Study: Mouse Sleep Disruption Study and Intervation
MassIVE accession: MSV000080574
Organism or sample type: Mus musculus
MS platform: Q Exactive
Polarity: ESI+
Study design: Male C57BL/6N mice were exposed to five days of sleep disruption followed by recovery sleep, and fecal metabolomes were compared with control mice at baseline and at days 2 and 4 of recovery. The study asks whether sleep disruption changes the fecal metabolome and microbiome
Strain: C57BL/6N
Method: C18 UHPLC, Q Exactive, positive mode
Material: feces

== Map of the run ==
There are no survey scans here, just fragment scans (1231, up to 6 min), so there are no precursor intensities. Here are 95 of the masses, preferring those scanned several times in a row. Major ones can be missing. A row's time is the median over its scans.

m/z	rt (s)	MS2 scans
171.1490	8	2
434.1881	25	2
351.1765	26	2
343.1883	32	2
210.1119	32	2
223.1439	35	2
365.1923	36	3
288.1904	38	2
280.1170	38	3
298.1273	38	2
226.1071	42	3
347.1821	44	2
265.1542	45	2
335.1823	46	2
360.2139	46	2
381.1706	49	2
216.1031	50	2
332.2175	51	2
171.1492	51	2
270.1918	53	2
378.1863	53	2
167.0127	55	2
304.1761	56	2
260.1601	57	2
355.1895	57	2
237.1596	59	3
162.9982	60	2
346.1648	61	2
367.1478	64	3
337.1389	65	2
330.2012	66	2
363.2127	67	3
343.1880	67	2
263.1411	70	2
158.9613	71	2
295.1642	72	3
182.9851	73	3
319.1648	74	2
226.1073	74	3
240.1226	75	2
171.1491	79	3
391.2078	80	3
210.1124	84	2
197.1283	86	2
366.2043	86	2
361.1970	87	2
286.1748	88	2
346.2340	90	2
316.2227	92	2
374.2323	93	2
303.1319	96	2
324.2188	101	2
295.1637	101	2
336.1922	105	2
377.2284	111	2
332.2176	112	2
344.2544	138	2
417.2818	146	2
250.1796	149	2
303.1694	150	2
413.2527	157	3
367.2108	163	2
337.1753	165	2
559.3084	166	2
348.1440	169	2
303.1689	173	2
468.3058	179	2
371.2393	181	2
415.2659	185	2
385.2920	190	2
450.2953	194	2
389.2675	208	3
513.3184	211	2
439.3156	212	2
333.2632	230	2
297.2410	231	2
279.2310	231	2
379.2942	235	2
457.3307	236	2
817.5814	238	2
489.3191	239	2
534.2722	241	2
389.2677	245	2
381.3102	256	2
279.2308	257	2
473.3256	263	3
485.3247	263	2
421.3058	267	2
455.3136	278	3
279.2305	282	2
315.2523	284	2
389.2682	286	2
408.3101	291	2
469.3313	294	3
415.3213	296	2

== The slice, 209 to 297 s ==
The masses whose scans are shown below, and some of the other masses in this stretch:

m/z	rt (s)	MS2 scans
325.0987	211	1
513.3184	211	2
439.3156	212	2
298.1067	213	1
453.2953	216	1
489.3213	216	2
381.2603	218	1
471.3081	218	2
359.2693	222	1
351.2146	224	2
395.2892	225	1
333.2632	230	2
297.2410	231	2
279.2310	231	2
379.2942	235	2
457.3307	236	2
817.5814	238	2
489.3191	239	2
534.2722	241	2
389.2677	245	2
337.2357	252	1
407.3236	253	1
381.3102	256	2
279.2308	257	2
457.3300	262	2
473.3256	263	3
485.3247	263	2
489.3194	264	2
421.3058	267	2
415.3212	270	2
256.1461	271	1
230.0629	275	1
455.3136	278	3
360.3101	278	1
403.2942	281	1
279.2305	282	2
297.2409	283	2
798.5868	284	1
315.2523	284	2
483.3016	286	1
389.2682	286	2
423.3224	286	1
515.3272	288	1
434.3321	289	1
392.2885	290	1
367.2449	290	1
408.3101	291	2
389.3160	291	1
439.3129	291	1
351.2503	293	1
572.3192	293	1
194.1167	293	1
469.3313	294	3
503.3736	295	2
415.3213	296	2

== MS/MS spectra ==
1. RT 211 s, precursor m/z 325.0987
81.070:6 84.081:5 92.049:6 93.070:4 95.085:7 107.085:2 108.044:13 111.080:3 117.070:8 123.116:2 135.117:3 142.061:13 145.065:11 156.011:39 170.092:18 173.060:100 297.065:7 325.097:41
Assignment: Small ions: 117.070 C9H9+, 95.085 C7H11+, 92.049 C6H6N+, 81.070 C6H9+. No formula scored well. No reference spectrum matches.

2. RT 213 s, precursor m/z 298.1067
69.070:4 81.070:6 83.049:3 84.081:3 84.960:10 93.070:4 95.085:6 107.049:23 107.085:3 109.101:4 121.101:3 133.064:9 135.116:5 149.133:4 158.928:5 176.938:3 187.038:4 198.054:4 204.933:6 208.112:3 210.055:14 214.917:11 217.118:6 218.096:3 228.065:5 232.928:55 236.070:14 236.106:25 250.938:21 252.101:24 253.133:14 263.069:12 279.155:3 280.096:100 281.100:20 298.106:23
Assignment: Neutral losses: H2O to 280.096, H2O + NH3 to 263.069, CH2O2 to 252.101. Small ions: 95.085 C7H11+, 81.070 C6H9+. No formula scored well. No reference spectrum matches.

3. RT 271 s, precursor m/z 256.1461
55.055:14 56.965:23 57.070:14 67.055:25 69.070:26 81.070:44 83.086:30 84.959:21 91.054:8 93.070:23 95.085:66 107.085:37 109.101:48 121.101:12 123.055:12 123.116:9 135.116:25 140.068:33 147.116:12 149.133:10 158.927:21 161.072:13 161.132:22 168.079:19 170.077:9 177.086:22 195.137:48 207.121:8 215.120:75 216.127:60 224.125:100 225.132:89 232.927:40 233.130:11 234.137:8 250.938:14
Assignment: Small ions: 161.132 C12H17+, 149.133 C11H17+, 147.116 C11H15+, 135.116 C10H15+, 123.116 C9H15+, 121.101 C9H13+, 109.101 C8H13+, 107.085 C8H11+, 95.085 C7H11+, 93.070 C7H9+, 91.054 C7H7+, 83.086 C6H11+, 81.070 C6H9+, 69.070 C5H9+, 67.055 C5H7+, 57.070 C4H9+, 55.055 C4H7+. No formula scored well. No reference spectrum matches.

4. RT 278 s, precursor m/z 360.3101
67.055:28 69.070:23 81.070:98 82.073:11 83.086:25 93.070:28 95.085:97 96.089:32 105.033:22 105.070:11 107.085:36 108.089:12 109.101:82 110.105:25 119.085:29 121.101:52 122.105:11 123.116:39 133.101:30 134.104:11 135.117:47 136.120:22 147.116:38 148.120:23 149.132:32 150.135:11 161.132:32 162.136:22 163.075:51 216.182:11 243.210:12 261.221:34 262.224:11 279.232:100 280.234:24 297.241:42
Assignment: Ion C20H42NO4+, likely [M+NH4]+ of C20H38O4; structure open. Confidence 0.85.
Peaks:
- 67.055 C5H7+
- 69.070 C5H9+
- 81.070 C6H9+
- 83.086 C6H11+
- 93.070 C7H9+
- 95.085 C7H11+
- 105.033 C7H5O+
- 105.070 C8H9+
- 107.085 C8H11+
- 109.101 C8H13+
- 119.085 C9H11+
- 121.101 C9H13+
- 123.116 C9H15+
- 133.101 C10H13+
- 135.117 C10H15+
- 147.116 C11H15+
- 149.132 C11H17+
- 161.132 C12H17+
- 243.210 C18H27+
- 261.221 C18H29O+
- 279.232 C18H31O2+
- 297.241 C18H33O3+

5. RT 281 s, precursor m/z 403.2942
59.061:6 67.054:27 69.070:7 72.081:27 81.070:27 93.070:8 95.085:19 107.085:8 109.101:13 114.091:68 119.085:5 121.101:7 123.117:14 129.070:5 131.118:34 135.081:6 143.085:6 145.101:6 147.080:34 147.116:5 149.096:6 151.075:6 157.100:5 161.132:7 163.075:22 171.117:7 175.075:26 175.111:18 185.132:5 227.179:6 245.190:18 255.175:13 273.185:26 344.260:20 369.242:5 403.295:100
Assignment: Tentative composition C24H39N2O3+. Confidence 0.52.
Peaks:
- 59.061 C2H7N2+
- 67.054 C5H7+
- 69.070 C5H9+
- 72.081 C4H10N+
- 81.070 C6H9+
- 93.070 C7H9+
- 95.085 C7H11+
- 107.085 C8H11+
- 109.101 C8H13+
- 114.091 C6H12NO+
- 119.085 C9H11+
- 121.101 C9H13+
- 123.117 C9H15+
- 129.070 C10H9+
- 131.118 C6H15N2O+
- 135.081 C9H11O+
- 143.085 C11H11+
- 145.101 C11H13+
- 147.080 C10H11O+
- 147.116 C11H15+
- 149.096 C10H13O+
- 151.075 C9H11O2+
- 161.132 C12H17+
- 163.075 C10H11O2+
- 171.117 C13H15+
- 175.075 C11H11O2+
- 175.111 C12H15O+
- 185.132 C14H17+
- 227.179 C17H23+
- 245.190 C17H25O+
- 255.175 C18H23O+
- 273.185 C18H25O2+
- 344.260 C22H34NO2+ loss of C2H5NO
- 403.295 C24H39N2O3+ precursor

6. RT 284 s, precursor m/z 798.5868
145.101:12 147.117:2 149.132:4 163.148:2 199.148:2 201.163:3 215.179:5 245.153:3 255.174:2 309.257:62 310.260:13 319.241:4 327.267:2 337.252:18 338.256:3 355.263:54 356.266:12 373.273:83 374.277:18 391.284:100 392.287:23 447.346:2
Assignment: Likely 12-Ketolithocholic acid, CC(CCC(=O)O)C1CCC2C3CCC4CC(O)CCC4(C)C3CC(=O)C12C or a close isomer (C24H38O4, [2M+NH4]+). Confidence 0.78. Likely class: Steroids and steroid derivatives. Another ion of the same compound would help confirm this.
Peaks:
- 145.101 C11H13+
- 149.132 C11H17+
- 215.179 C16H23+
- 309.257 C23H33+
- 319.241 C24H31+
- 337.252 C24H33O+
- 355.263 C24H35O2+
- 373.273 C24H37O3+
- 391.284 C24H39O4+

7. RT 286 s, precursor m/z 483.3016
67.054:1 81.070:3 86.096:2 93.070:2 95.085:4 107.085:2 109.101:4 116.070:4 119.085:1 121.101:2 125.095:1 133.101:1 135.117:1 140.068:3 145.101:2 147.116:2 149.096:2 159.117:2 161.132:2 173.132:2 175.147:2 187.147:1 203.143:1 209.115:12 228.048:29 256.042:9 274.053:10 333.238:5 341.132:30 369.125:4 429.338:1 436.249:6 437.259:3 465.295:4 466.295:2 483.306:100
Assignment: Neutral losses: C2H6O to 437.259. Small ions: 173.132 C13H17+, 161.132 C12H17+, 159.117 C12H15+, 147.116 C11H15+, 145.101 C11H13+, 121.101 C9H13+, 116.070 C5H10NO2+, 109.101 C8H13+, 107.085 C8H11+, 95.085 C7H11+, 93.070 C7H9+, 86.096 C5H12N+, 81.070 C6H9+. No formula scored well. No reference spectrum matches.

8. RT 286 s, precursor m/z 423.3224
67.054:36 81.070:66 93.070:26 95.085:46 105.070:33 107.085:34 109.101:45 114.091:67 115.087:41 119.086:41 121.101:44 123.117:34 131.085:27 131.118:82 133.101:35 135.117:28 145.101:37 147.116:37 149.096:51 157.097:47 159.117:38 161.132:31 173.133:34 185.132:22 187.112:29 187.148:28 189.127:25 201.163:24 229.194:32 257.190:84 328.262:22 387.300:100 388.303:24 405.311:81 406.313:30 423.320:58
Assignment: Ion C24H43N2O4+, likely [M+H]+ of C24H42N2O4; structure open. A better scan would help confirm this. Confidence 0.81.
Peaks:
- 67.054 C5H7+
- 81.070 C6H9+
- 93.070 C7H9+
- 95.085 C7H11+
- 105.070 C8H9+
- 107.085 C8H11+
- 109.101 C8H13+
- 114.091 C6H12NO+
- 115.087 C5H11N2O+
- 119.086 C9H11+
- 121.101 C9H13+
- 123.117 C9H15+
- 131.085 C10H11+
- 131.118 C6H15N2O+
- 133.101 C10H13+
- 135.117 C10H15+
- 145.101 C11H13+
- 147.116 C11H15+
- 149.096 C10H13O+
- 157.097 C7H13N2O2+
- 159.117 C12H15+
- 161.132 C12H17+
- 173.133 C13H17+
- 185.132 C14H17+
- 187.112 C13H15O+
- 187.148 C14H19+
- 189.127 C13H17O+
- 201.163 C15H21+
- 229.194 C17H25+
- 328.262 C22H34NO+
- 387.300 C24H39N2O2+ loss of 2 H2O
- 405.311 C24H41N2O3+ loss of H2O
- 423.320 C24H43N2O4+ precursor

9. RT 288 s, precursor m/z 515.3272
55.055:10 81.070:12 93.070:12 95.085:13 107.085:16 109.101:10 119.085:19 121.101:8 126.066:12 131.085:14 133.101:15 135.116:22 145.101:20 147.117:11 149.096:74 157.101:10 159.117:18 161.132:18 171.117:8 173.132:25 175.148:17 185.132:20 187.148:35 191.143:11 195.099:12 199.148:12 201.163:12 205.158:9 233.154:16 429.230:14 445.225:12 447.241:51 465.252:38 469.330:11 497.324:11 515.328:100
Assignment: Small ions: 173.132 C13H17+, 171.117 C13H15+, 161.132 C12H17+, 159.117 C12H15+, 157.101 C12H13+, 147.117 C11H15+, 145.101 C11H13+, 135.116 C10H15+, 133.101 C10H13+, 131.085 C10H11+, 126.066 C5H8N3O+, 121.101 C9H13+, 119.085 C9H11+, 109.101 C8H13+, 107.085 C8H11+, 95.085 C7H11+, 93.070 C7H9+, 81.070 C6H9+, 55.055 C4H7+. No formula scored well. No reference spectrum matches.

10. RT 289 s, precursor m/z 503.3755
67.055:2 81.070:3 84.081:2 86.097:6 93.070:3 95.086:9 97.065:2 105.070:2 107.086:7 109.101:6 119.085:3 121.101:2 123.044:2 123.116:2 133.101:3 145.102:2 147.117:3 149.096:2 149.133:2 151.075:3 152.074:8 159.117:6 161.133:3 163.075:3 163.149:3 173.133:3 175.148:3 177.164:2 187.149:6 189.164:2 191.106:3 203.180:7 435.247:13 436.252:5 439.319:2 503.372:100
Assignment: Small ions: 173.133 C13H17+, 163.149 C12H19+, 161.133 C12H17+, 159.117 C12H15+, 149.133 C11H17+, 149.096 C10H13O+, 147.117 C11H15+, 145.102 C11H13+, 133.101 C10H13+, 123.116 C9H15+, 121.101 C9H13+, 119.085 C9H11+, 109.101 C8H13+, 107.086 C8H11+, 105.070 C8H9+, 95.086 C7H11+, 93.070 C7H9+, 86.097 C5H12N+, 84.081 C5H10N+, 81.070 C6H9+, 67.055 C5H7+. Possible markers: 86.097 (leucine or isoleucine immonium). No formula scored well. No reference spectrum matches.

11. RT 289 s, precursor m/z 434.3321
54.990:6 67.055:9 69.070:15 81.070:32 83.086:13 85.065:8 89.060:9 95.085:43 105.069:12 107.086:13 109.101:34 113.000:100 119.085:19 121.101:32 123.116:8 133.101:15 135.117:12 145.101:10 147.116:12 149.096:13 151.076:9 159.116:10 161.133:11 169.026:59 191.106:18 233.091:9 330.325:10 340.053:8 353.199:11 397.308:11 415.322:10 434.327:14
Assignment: Small ions: 161.133 C12H17+, 159.116 C12H15+, 147.116 C11H15+, 145.101 C11H13+, 135.117 C10H15+, 133.101 C10H13+, 123.116 C9H15+, 121.101 C9H13+, 119.085 C9H11+, 109.101 C8H13+, 107.086 C8H11+, 105.069 C8H9+, 95.085 C7H11+, 89.060 C4H9O2+, 83.086 C6H11+, 81.070 C6H9+, 69.070 C5H9+, 67.055 C5H7+. No formula scored well. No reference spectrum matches.

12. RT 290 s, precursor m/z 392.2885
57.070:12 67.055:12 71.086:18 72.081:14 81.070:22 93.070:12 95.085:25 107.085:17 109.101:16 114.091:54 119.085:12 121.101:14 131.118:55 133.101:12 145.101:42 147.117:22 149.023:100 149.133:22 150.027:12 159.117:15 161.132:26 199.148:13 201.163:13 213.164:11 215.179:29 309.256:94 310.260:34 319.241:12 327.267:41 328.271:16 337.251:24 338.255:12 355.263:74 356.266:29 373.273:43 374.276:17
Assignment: [M+H]+ of C24H38O4; a weak lead is 12-Ketolithocholic acid, CC(CCC(=O)O)C1CCC2C3CCC4CC(O)CCC4(C)C3CC(=O)C12C or something close to it. Confidence 0.61. Likely class: Steroids and steroid derivatives. The selected precursor is its M+1 isotope peak.

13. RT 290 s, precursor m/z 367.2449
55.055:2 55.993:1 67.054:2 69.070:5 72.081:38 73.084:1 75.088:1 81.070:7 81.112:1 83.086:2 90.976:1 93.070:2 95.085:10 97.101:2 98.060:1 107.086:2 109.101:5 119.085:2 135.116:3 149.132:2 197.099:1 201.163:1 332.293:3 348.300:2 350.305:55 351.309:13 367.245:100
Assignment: Ion formula C19H36NaO5+; adduct and structure open.

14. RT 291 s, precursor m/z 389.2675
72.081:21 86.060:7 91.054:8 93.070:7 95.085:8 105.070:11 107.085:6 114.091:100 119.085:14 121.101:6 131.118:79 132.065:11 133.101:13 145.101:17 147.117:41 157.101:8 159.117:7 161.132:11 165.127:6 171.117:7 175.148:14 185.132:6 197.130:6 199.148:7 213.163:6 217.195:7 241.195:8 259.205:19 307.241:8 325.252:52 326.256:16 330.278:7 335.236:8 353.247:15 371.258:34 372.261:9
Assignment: Ion C24H37O4+, likely [M+H]+ of C24H36O4; structure open. Confidence 0.73. Likely class: Steroids and steroid derivatives.
Possible structures for C24H36O4 [M+H]+ (probability):
- 0.43 3,12-Diketocholanic acid, CC(CCC(=O)O)C1CCC2C3CCC4CC(=O)CCC4(C)C3CC(=O)C12C
- 0.03 3,6-Diketocholanic acid, CC(CCC(=O)O)C1CCC2C3CC(=O)C4CC(=O)CCC4(C)C3CCC12C
- 0.03 3beta-Hydroxy-19-oxochol-5-en-24-oic Acid, CC(CCC(=O)O)C1CCC2C3CC=C4CC(O)CCC4(C=O)C3CCC12C
- 0.51 not listed
Peaks:
- 91.054 C7H7+
- 93.070 C7H9+
- 95.085 C7H11+
- 105.070 C8H9+
- 107.085 C8H11+
- 119.085 C9H11+
- 121.101 C9H13+
- 133.101 C10H13+
- 145.101 C11H13+
- 147.117 C11H15+
- 157.101 C12H13+
- 159.117 C12H15+
- 161.132 C12H17+
- 165.127 C11H17O+
- 171.117 C13H15+
- 175.148 C13H19+
- 185.132 C14H17+
- 199.148 C15H19+
- 213.163 C16H21+
- 217.195 C16H25+
- 241.195 C18H25+
- 259.205 C18H27O+
- 307.241 C23H31+
- 325.252 C23H33O+ loss of CH2O2 + H2O
- 335.236 C24H31O+ loss of 3 H2O
- 353.247 C24H33O2+ loss of 2 H2O
- 371.258 C24H35O3+ loss of H2O

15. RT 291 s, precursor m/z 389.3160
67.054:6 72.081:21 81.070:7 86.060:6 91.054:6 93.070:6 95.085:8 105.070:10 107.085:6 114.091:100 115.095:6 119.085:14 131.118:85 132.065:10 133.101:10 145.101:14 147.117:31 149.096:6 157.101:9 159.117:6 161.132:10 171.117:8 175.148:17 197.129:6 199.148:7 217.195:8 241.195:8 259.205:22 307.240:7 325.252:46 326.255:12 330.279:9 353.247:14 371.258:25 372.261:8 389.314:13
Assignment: Small ions: 171.117 C13H15+, 161.132 C12H17+, 159.117 C12H15+, 157.101 C12H13+, 147.117 C11H15+, 145.101 C11H13+, 133.101 C10H13+, 132.065 C5H10NO3+, 119.085 C9H11+, 107.085 C8H11+, 105.070 C8H9+, 95.085 C7H11+, 93.070 C7H9+, 91.054 C7H7+, 86.060 C4H8NO+, 81.070 C6H9+, 72.081 C4H10N+, 67.054 C5H7+. Formula candidates: C24H41N2O2+, score 0.27. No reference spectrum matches.

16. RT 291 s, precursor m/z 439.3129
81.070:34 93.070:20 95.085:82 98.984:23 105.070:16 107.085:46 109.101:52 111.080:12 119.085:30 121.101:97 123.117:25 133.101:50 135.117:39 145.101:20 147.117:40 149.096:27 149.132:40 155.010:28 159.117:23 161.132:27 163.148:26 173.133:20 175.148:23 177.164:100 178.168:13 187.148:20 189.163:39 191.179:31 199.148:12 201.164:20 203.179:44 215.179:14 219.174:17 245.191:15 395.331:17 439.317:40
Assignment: Small ions: 173.133 C13H17+, 163.148 C12H19+, 161.132 C12H17+, 159.117 C12H15+, 149.132 C11H17+, 147.117 C11H15+, 145.101 C11H13+, 135.117 C10H15+, 133.101 C10H13+, 123.117 C9H15+, 121.101 C9H13+, 119.085 C9H11+, 109.101 C8H13+, 107.085 C8H11+, 105.070 C8H9+, 95.085 C7H11+, 93.070 C7H9+, 81.070 C6H9+. Formula candidates: C24H43N2O5+, score 0.10. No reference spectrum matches.

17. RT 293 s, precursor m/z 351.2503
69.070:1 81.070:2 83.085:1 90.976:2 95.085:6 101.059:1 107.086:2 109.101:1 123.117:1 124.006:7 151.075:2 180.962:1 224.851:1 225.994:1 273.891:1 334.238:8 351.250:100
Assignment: Ion formula C21H35O4+; adduct and structure open. A better scan would help confirm this.

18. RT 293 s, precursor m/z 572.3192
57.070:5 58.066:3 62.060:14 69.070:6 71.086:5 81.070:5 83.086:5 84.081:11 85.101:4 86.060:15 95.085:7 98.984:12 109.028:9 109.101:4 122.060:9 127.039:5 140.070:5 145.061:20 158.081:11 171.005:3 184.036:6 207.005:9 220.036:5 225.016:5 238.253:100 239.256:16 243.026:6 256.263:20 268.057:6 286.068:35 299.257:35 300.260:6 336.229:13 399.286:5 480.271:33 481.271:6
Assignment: Small ions: 145.061 C5H9N2O3+, 95.085 C7H11+, 86.060 C4H8NO+, 84.081 C5H10N+, 83.086 C6H11+, 69.070 C5H9+, 62.060 C2H8NO+. No formula scored well. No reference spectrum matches.

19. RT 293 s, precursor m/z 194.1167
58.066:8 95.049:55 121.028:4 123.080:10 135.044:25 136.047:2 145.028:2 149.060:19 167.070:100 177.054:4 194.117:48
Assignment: Ion formula C11H16NO2+; adduct and structure open.

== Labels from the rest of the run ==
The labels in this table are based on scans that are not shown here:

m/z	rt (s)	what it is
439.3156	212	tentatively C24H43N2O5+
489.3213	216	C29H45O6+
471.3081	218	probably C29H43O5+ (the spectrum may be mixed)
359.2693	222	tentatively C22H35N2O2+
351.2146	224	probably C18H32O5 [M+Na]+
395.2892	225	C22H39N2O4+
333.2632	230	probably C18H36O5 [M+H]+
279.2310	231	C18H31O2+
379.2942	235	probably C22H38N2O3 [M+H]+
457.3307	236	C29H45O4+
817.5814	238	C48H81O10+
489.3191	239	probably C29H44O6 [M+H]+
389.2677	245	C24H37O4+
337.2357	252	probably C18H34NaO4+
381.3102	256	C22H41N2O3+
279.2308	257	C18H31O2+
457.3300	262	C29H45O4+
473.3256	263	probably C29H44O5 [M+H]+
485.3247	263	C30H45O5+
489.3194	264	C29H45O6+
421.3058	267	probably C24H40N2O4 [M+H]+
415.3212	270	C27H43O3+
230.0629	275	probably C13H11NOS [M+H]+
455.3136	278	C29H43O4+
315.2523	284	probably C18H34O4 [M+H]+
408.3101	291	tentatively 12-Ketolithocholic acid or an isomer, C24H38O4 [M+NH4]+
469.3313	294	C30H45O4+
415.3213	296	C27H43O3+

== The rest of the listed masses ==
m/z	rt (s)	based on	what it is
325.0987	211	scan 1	no label
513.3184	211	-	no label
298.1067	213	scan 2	no label
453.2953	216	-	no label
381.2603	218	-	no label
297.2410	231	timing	probably [M+H-2H2O]+ of the molecule that gives 333.2632 (C18H36O5)
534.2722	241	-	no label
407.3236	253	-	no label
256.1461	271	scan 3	no label
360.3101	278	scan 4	probably C20H38O4 [M+NH4]+
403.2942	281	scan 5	tentatively C24H39N2O3+
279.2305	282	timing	probably [M+H-2H2O]+ of the molecule that gives 315.2523 (C18H34O4)
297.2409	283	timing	probably [M+H-H2O]+ of the molecule that gives 315.2523 (C18H34O4)
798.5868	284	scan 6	likely 12-Ketolithocholic acid or an isomer, C24H38O4 [2M+NH4]+
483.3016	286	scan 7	no label
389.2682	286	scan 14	probably C24H36O4 [M+H]+
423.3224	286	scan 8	probably C24H42N2O4 [M+H]+
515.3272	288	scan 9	no label
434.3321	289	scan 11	no label
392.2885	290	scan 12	perhaps an isotope peak of C24H39O4+
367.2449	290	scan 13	probably C19H36NaO5+
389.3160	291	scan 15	no label
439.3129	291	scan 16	no label
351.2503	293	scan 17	probably C21H35O4+
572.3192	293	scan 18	no label
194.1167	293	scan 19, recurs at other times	probably C11H16NO2+ (perhaps background, or a peak's tail)
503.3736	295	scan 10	no label

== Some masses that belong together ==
- At 230 s, 2 masses probably come from one molecule, C18H36O5: 333.2632 [M+H]+ and 297.2410 [M+H-2H2O]+.
- At 284 s, 3 masses probably come from one molecule, C18H34O4: 315.2523 [M+H]+, 297.2409 [M+H-H2O]+ and 279.2305 [M+H-2H2O]+.